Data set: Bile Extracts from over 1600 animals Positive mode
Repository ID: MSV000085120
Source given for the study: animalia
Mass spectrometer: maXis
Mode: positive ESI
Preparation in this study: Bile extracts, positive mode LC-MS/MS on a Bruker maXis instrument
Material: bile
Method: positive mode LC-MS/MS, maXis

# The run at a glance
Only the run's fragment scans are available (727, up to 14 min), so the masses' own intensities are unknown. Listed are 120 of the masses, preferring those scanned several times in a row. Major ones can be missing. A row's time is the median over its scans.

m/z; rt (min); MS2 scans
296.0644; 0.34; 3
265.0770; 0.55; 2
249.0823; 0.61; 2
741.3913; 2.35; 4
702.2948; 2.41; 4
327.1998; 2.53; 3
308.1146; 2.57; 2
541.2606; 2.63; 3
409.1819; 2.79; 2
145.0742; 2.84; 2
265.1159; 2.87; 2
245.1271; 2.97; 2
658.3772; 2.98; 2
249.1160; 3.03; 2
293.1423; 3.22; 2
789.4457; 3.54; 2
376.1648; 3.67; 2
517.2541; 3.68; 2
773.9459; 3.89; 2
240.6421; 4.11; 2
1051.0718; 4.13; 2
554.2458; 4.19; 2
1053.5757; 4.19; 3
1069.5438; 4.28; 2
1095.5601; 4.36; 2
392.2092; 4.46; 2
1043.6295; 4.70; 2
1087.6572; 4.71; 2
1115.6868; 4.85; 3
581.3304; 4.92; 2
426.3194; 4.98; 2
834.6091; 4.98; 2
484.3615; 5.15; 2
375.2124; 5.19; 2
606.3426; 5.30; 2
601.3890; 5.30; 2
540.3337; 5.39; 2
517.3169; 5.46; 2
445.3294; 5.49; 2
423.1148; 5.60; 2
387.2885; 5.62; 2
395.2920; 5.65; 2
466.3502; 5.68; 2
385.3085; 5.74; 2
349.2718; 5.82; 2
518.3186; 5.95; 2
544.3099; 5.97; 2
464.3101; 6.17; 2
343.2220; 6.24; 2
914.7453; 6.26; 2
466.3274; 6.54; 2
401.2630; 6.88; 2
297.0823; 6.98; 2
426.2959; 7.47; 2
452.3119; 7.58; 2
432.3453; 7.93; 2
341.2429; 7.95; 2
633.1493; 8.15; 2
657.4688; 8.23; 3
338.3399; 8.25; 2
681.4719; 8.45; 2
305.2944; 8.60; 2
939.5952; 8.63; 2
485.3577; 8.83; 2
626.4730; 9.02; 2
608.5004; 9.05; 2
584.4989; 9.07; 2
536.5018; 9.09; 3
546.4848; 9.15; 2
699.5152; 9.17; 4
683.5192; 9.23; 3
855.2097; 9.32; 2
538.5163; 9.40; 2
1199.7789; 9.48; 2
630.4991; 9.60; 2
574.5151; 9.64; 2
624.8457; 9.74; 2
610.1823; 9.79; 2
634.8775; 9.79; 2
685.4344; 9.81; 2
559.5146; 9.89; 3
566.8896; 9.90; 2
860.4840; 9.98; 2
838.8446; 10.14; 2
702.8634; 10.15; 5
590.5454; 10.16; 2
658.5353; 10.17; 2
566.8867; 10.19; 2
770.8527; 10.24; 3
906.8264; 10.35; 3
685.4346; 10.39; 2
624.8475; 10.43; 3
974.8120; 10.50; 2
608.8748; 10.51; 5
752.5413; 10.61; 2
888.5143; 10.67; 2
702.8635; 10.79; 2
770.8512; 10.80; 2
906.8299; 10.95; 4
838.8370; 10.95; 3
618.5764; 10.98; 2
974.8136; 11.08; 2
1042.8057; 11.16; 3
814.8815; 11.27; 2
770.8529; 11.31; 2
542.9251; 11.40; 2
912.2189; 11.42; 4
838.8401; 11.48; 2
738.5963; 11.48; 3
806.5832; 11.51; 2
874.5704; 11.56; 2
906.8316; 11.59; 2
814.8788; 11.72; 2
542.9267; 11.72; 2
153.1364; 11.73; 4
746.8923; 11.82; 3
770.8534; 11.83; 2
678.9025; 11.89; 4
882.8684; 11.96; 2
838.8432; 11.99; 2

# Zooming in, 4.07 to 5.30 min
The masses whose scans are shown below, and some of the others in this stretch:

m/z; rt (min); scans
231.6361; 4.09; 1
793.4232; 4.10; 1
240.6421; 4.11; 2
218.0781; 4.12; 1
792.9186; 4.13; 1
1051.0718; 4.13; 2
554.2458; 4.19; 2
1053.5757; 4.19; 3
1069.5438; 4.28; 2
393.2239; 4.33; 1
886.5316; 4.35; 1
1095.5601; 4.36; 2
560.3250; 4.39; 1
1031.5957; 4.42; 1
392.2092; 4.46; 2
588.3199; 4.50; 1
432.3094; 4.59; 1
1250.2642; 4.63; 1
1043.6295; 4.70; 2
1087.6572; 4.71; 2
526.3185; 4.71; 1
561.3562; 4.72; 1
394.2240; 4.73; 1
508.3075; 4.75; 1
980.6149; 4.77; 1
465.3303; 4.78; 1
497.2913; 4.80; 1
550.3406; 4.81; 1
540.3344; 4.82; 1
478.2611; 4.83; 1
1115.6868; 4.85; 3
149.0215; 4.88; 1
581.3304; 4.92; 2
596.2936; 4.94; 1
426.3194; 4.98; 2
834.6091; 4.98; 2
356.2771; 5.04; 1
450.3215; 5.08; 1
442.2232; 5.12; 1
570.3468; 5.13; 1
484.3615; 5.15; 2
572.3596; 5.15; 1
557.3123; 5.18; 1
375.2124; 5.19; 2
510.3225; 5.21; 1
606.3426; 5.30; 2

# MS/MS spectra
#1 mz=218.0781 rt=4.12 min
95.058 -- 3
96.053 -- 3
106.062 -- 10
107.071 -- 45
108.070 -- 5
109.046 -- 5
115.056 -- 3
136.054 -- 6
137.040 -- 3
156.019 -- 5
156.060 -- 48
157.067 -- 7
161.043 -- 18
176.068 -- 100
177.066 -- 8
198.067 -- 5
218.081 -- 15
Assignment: Neutral losses: C2H2O to 176.068. Formula candidates: C10H11F3NO+ 0.47. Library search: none.

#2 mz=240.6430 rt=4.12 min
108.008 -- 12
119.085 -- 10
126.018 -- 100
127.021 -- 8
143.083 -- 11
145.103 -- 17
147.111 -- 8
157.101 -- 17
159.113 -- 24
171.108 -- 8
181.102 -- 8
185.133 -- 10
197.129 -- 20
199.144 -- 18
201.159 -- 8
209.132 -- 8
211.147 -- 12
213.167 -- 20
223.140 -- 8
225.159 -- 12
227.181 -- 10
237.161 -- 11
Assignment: No confident formula. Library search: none.

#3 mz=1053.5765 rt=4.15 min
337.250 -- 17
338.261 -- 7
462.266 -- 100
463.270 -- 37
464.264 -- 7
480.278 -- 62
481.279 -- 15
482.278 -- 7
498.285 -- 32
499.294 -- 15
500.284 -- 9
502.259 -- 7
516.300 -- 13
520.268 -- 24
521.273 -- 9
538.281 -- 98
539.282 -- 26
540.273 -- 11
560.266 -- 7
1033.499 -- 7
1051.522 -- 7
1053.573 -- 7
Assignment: Ion formula C52H90N2NaO14S2+; adduct and structure open. (p = 1.00) Likely class: Steroids and steroid derivatives.

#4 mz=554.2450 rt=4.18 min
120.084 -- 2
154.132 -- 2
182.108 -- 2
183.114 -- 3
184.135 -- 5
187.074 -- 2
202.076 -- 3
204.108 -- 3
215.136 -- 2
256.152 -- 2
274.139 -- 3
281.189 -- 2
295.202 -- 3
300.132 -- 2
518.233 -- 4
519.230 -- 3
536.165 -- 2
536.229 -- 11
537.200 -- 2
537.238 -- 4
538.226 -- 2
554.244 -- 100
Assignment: Best ion formula, uncertain: C29H36N3O8+. A better scan would help confirm this. (p = 0.70).
Peak assignments: 554.244 = C29H36N3O8+ (precursor) | 300.132 = C16H18N3O3+ | 295.202 = C21H27O+ | 281.189 = C20H25O+ | 256.152 = C13H22NO4+ | 215.136 = C10H19N2O3+ | 187.074 = C12H11O2+ | 183.114 = C14H15+ | 154.132 = C8H16N3+

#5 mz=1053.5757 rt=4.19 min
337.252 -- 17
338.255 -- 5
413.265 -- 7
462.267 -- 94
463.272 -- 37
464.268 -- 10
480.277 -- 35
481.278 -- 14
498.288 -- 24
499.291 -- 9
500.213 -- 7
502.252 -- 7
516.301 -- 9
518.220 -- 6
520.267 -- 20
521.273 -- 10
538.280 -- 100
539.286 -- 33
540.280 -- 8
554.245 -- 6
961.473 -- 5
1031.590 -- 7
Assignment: Ion formula C52H90N2NaO14S2+; adduct and structure open. (p = 1.00) Likely class: Steroids and steroid derivatives.

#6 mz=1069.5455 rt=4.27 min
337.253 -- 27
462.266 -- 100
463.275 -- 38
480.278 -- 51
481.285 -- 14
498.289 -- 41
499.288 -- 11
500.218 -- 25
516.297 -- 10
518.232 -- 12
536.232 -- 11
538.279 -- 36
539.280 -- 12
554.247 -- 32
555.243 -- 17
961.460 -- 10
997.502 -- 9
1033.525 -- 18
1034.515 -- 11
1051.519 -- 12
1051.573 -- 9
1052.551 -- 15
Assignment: Best ion formula, uncertain: C52H90KN2O14S2+. Another ion of the same compound would help confirm this. (p = 0.81).
Peak assignments: 1051.519 = C52H88KN2O13S2+ (H2O lost) | 1033.525 = C52H86KN2O12S2+ (2 H2O lost) | 961.460 = C49H78KO14S+

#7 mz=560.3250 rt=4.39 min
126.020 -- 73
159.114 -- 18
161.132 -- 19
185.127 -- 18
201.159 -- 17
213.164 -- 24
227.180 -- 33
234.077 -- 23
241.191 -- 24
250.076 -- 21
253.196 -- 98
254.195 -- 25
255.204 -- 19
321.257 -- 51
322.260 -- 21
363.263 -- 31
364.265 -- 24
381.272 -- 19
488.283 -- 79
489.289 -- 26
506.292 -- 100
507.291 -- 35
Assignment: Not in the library, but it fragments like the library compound (CC(CCC(O)C(C)C(=O)NCCS(=O)(=O)O)C1CCC2C3C(O)CC4CC(O)CCC4(C)C3CC(O)C12C) offset by -14.0157 = -CH2. Likely C28H49NO8S, observed as [M+H]+. Reads as one CH2 fewer (demethylated form or lower homolog). The scaffold is a hypothesis.
Peak assignments: 507.291 = C25H47O8S+ (C3H3N lost) | 506.292 = C28H44NO5S+ (3 H2O lost) | 488.283 = C28H42NO4S+ | 381.272 = C26H37O2+ | 363.263 = C26H35O+ | 321.257 = C21H37S+ | 253.196 = C16H29S+ | 241.191 = C18H25+ | 234.077 = C9H16NO4S+ | 227.180 = C14H27S+ | 161.132 = C12H17+ | 159.114 = C12H15+ | 126.020 = C2H8NO3S+

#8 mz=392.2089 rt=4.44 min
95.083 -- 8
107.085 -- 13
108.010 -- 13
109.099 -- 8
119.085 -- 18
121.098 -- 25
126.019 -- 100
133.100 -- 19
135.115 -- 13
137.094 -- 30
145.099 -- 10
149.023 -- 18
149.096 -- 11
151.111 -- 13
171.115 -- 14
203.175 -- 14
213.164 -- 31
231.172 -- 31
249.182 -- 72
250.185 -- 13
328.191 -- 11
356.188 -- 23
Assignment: Neutral losses: 2 H2O to 356.188, CH2O2 + H2O to 328.191. Fragments with one fitting formula: 133.100 C10H13+, 119.085 C9H11+, 107.085 C8H11+. Formula candidates: C20H31N3O3P+ 0.17. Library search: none.

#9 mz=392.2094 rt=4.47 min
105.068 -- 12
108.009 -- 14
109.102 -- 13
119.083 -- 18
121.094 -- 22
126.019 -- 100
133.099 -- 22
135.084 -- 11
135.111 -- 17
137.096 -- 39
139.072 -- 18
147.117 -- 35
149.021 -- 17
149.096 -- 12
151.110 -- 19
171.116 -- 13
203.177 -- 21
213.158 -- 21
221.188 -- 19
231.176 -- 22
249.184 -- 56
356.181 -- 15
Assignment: Fragments with one fitting formula: 171.116 C13H15+, 109.102 C8H13+. No confident formula. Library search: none.

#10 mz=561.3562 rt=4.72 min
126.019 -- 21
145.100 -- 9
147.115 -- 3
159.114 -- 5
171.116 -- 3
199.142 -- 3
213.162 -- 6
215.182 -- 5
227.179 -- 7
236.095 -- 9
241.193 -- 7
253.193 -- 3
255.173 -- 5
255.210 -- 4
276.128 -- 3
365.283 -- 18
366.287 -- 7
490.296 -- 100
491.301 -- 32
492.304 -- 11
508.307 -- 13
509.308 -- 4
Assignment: C28H53N2O7S+; most likely C28H49NO7S as [M+NH4]+. No structure assigned. (p = 0.80). Likely class: Steroids and steroid derivatives.
Peak assignments: 508.307 = C28H46NO5S+ (2 H2O + NH3 lost) | 490.296 = C28H44NO4S+ | 255.173 = C18H23O+ | 241.193 = C18H25+ | 227.179 = C17H23+ | 215.182 = C13H27S+ | 213.162 = C16H21+ | 159.114 = C12H15+ | 145.100 = C11H13+ | 126.019 = C5H4NO3+
Ranked candidates for C28H49NO7S [M+NH4]+: CCC1C(O)C2C3CCC(C(C)CCC(=O)NCCS(=O)(=O)O)C3(C)CC(O)C2C2(C)CCC(O)CC12 (0.19) | CC(CC(C)C1CCC2C3C(O)C(C)C4CC(O)CCC4(C)C3CC(O)C12C)C(=O)NCCS(=O)(=O)O (0.12) | CC12CCC(O)CC1CC(O)C1C2CC(O)C2(C)C1CCC2(C)C(C)(C)CCC(=O)NCCS(=O)(=O)O (0.06) | CC(CCCCC(=O)NCCS(=O)(=O)O)C1CCC2C3C(O)CC4CC(O)CCC4(C)C3CC(O)C12C (in silico) (0.06) | none of these (0.57)

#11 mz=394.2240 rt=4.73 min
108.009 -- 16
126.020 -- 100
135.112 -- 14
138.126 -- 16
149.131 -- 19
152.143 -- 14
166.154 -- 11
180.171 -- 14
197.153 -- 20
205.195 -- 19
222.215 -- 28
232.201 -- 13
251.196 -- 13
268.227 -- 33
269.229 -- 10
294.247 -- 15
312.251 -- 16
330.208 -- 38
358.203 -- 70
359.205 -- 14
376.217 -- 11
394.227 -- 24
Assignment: Best ion formula, uncertain: C18H36NO6S+. (p = 0.80).
Peak assignments: 394.227 = C18H36NO6S+ (precursor) | 358.203 = C18H32NO4S+ (2 H2O lost) | 330.208 = C17H32NO3S+ (CH2O2 + H2O lost) | 312.251 = C18H34NO3+ (H2O3S lost) | 268.227 = C16H30NO2+ | 251.196 = C16H27O2+ | 205.195 = C15H25+ | 197.153 = C12H21O2+ | 152.143 = C10H18N+ | 149.131 = C11H17+ | 138.126 = C9H16N+ | 126.020 = C2H8NO3S+ | 108.009 = C2H6NO2S+
Ranked candidates for C18H35NO6S [M+H]+: O=C(CCCCCCCCO)CCCCCCC(=O)NCCS(=O)(=O)O (in silico) (0.05) | O=C(CCCCCCO)CCCCCCCCC(=O)NCCS(=O)(=O)O (in silico) (0.05) | O=C(O)CCCCCCCCCCCCCCC(=O)NCCS(=O)(=O)O (in silico) (0.04) | CCCCCCCCCC(=O)OCCCCCC(=O)NCCS(=O)(=O)O (in silico) (0.04) | none of these (0.82)

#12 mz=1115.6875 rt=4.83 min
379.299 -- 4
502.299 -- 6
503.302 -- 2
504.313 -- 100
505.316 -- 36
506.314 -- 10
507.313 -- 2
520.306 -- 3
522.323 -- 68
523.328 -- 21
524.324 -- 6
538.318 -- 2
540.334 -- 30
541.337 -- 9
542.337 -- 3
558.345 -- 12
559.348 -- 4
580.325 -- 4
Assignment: Ion formula C58H103N2O14S2+; adduct and structure open. (p = 0.93) Likely class: Steroids and steroid derivatives.

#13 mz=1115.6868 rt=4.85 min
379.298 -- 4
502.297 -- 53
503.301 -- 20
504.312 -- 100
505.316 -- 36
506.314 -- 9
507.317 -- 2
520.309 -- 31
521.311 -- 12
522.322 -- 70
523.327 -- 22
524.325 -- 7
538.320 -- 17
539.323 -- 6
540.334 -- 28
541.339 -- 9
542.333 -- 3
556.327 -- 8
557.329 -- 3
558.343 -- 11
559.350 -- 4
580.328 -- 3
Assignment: Best ion formula, uncertain: C58H103N2O14S2+. (p = 0.66).
Ranked candidates for C29H51NO7S [2M+H]+: CC(CCCC(C)C1CCC2C3C(O)CC4CC(O)CCC4(C)C3CC(O)C12C)C(=O)NCCS(=O)(=O)O (0.27) | CC(CCCC(C)C1CCC2C3C(O)CC4CC(O)CC(O)C4(C)C3CCC12C)C(=O)NCCS(=O)(=O)O (0.04) | CC(CCCC(C)C1C(O)CC2C3C(O)CC4CC(O)CCC4(C)C3CCC21C)C(=O)NCCS(=O)(=O)O (in silico) (0.03) | none of these (0.66)

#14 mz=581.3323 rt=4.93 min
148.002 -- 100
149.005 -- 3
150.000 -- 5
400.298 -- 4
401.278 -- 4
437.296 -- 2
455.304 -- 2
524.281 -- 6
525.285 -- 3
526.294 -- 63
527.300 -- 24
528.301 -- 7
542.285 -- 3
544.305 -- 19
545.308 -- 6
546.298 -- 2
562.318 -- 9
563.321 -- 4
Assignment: C29H51NNaO7S+; most likely C29H51NO7S as [M+Na]+. No structure assigned. (p = 0.81) Likely class: Steroids and steroid derivatives. What was isolated is the M+1 isotope of that ion.

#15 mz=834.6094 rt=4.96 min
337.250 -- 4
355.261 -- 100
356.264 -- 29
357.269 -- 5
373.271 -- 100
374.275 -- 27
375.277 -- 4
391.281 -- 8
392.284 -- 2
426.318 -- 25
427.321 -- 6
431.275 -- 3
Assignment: Ion formula C48H84NO10+; adduct and structure open. (p = 0.97). Likely class: Steroids and steroid derivatives.
Peak assignments: 426.318 = C24H44NO5+ | 391.281 = C24H39O4+ | 373.271 = C24H37O3+ | 355.261 = C24H35O2+ | 337.250 = C24H33O+

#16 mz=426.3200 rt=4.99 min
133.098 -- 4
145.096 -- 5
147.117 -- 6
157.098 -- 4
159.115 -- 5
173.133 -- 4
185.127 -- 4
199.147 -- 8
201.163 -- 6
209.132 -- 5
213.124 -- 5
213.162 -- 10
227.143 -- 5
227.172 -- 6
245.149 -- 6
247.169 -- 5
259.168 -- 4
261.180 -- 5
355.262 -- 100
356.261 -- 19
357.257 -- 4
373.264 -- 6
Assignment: [M+NH4]+ of C24H40O5; probably cholic acid, CC(CCC(=O)O)C1CCC2C3C(O)CC4CC(O)CCC4(C)C3CC(O)C12C or a near isomer. (p = 0.75). Likely class: Steroids and steroid derivatives. A better scan would help confirm this.
Peak assignments: 355.262 = C24H35O2+ | 227.143 = C16H19O+ | 213.162 = C16H21+ | 209.132 = C16H17+ | 201.163 = C15H21+ | 199.147 = C15H19+ | 159.115 = C12H15+ | 157.098 = C12H13+
Ranked candidates for C24H40O5 [M+NH4]+: cholic acid, CC(CCC(=O)O)C1CCC2C3C(O)CC4CC(O)CCC4(C)C3CC(O)C12C (0.16) | 1beta,3alpha,7alpha-Trihydroxy-5beta-cholan-24-oic Acid, CC(CCC(=O)O)C1CCC2C3C(O)CC4CC(O)CC(O)C4(C)C3CCC12C (0.04) | avicholic acid, CC(CCC(=O)O)C1C(O)CC2C3C(O)CC4CC(O)CCC4(C)C3CCC21C (0.03) | CC(CCC(=O)O)C1CC(O)C2C3CCC4CC(O)CCC4(C)C3C(O)CC12C (0.03) | none of these (0.74)

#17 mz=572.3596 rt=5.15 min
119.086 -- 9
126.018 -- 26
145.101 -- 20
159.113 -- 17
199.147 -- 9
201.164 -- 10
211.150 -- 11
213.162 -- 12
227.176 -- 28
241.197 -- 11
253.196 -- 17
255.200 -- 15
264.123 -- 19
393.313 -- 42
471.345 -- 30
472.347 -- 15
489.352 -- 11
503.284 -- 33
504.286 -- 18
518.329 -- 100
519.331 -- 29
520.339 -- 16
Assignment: Best ion formula, uncertain: C30H54NO7S+. (p = 0.56).
Peak assignments: 518.329 = C30H48NO4S+ (3 H2O lost) | 253.196 = C16H29S+ | 241.197 = C15H29S+ | 227.176 = C17H23+ | 213.162 = C16H21+ | 211.150 = C13H23S+ | 199.147 = C15H19+ | 145.101 = C11H13+ | 126.018 = C5H4NO3+ | 119.086 = C9H11+
Ranked candidates for C30H53NO7S [M+H]+: CC(CCC(=O)NCCS(=O)(=O)O)C1(C)CCC2(C)C1(C)C(O)CC1(C)C3(C)CCC(O)CC3CC(O)C12C (0.15) | CCC1C2CC(O)CCC2(C)C2CC(O)C3(C)C(C(C)CC(C)C(=O)NCCS(=O)(=O)O)CCC3C2C1(C)O (0.03) | CC(C)CC(CS(=O)(=O)O)NC(=O)CCC(C)C1CCC2C3C(O)CC4CC(O)CCC4(C)C3CC(O)C12C (0.03) | none of these (0.79)

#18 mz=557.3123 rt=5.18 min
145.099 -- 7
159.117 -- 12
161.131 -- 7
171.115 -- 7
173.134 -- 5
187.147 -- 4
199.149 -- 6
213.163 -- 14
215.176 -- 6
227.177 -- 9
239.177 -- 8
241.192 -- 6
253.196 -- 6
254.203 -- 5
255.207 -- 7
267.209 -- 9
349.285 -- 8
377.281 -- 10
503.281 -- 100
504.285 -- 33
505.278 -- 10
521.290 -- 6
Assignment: Best ion formula, uncertain: C29H49O8S+. Another ion of the same compound would help confirm this. (p = 0.56).
Peak assignments: 521.290 = C29H45O6S+ (2 H2O lost) | 505.278 = C25H45O8S+ (C4H4 lost) | 503.281 = C29H43O5S+ (3 H2O lost) | 349.285 = C26H37+ | 267.209 = C20H27+ | 255.207 = C19H27+ | 253.196 = C16H29S+ | 241.192 = C18H25+ | 239.177 = C18H23+ | 227.177 = C17H23+ | 215.176 = C16H23+ | 199.149 = C12H23S+ | 187.147 = C14H19+ | 173.134 = C10H21S+ | 171.115 = C13H15+ | 161.131 = C12H17+ | 159.117 = C12H15+ | 145.099 = C11H13+

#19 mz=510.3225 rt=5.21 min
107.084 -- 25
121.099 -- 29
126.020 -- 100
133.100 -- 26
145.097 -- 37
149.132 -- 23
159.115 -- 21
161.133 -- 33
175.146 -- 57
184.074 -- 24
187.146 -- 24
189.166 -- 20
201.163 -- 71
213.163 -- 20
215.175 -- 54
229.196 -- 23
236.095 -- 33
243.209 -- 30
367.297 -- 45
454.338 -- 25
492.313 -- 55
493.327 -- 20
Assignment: Tentatively CC(CCCCC(=O)NCCS(=O)(=O)O)C1CCC2C3C(O)CC4CC(O)CCC4(C)C3CCC12C or a related isomer (C28H49NO6S, [M+H-H2O]+). (p = 0.51). Likely class: Steroids and steroid derivatives.
Peak assignments: 492.313 = C28H46NO4S+ (H2O lost) | 243.209 = C18H27+ | 236.095 = C9H18NO4S+ | 229.196 = C14H29S+ | 213.163 = C16H21+ | 201.163 = C15H21+ | 189.166 = C11H25S+ | 187.146 = C14H19+ | 175.146 = C13H19+ | 159.115 = C12H15+ | 149.132 = C11H17+ | 133.100 = C10H13+ | 126.020 = C2H8NO3S+ | 121.099 = C9H13+ | 107.084 = C8H11+
Ranked candidates for C28H49NO6S [M+H-H2O]+: CC(CCCCC(=O)NCCS(=O)(=O)O)C1CCC2C3C(O)CC4CC(O)CCC4(C)C3CCC12C (0.22) | CCC(CC(C)C1CCC2C3C(O)CC4CC(O)CCC4(C)C3CCC12C)C(=O)NCCS(=O)(=O)O (in silico) (0.08) | Tauro-Obeticholic acid, CCC1C(O)C2C3CCC(C(C)CCC(=O)NCCS(=O)(=O)O)C3(C)CCC2C2(C)CCC(O)CC12 (0.05) | none of these (0.65)

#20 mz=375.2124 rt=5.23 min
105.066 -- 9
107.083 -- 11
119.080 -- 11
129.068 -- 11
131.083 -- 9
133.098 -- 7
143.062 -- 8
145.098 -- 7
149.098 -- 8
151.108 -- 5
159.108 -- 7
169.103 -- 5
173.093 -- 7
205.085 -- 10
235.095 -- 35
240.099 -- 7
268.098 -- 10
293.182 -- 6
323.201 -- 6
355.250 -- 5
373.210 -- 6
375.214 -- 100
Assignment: Tentatively the lipid FA 20:4;O3 (C20H32O5, [M+Na]+). (p = 0.58).
Peak assignments: 235.095 = C13H15O4+ | 205.085 = C12H13O3+ | 151.108 = C8H16NaO+

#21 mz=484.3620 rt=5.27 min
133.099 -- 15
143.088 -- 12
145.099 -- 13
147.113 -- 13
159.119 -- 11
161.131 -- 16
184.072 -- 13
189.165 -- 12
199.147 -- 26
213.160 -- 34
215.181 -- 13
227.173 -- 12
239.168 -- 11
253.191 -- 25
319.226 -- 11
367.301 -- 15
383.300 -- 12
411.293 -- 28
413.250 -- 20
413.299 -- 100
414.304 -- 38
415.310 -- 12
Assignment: Best ion formula, uncertain: C27H50NO6+. (p = 0.56).
Peak assignments: 413.299 = C27H41O3+ | 253.191 = C19H25+ | 213.160 = C16H21+ | 199.147 = C15H19+ | 161.131 = C12H17+ | 145.099 = C11H13+ | 133.099 = C10H13+

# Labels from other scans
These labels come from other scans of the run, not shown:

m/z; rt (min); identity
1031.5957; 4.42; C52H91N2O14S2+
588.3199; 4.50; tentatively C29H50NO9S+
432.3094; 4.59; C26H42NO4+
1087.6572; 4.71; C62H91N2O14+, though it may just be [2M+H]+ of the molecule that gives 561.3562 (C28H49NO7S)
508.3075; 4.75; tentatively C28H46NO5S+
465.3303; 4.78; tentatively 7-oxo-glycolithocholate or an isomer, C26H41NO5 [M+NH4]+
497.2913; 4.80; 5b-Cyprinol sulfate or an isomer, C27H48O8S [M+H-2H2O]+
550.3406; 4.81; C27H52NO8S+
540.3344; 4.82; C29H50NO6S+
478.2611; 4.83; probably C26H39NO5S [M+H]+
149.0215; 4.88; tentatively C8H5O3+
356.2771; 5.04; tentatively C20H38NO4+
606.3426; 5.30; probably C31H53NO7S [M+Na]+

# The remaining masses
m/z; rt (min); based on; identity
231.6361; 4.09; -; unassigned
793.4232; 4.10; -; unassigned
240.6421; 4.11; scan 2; unassigned
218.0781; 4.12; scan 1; unassigned
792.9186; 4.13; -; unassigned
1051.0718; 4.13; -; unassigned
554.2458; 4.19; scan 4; tentatively C29H36N3O8+
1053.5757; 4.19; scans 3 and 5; C52H90N2NaO14S2+
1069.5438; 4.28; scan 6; tentatively C52H90KN2O14S2+
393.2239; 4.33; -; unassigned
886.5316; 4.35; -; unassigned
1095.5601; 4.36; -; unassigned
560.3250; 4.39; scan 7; probably C28H49NO8S [M+H]+
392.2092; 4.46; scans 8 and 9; unassigned
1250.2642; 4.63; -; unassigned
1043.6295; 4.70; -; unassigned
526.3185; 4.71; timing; probably [M+H-H2O]+ of the molecule that gives 561.3562 (C28H49NO7S)
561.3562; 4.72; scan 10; probably C28H49NO7S [M+NH4]+
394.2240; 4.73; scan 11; tentatively C18H36NO6S+
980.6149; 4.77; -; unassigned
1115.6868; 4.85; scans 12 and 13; C58H103N2O14S2+
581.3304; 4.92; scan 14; perhaps an isotope peak of C29H51NNaO7S+
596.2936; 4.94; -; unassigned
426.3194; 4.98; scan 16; likely cholic acid or an isomer, C24H40O5 [M+NH4]+
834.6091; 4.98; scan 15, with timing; probably [2M+NH4]+ of the molecule that gives 426.3194 (likely cholic acid or an isomer)
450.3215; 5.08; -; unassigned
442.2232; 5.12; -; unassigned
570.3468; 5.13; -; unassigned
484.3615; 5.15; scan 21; tentatively C27H50NO6+
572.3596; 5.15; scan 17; tentatively C30H54NO7S+
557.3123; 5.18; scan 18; tentatively C29H49O8S+
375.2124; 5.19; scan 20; tentatively FA 20:4;O3, C20H32O5 [M+Na]+
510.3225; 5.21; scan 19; tentatively CC(CCCCC(=O)NCCS(=O)(=O)O)C1CCC2C3C(O)CC4CC(O)CCC4(C)C3CCC12C or an isomer, C28H49NO6S [M+H-H2O]+

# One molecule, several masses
- At 4.72 min, 2 masses probably come from one molecule, C28H49NO7S: 561.3562 [M+NH4]+ and 526.3185 [M+H-H2O]+.
- At 4.98 min, 2 masses probably come from one molecule, likely cholic acid or an isomer (C24H40O5): 426.3194 [M+NH4]+ and 834.6091 [2M+NH4]+.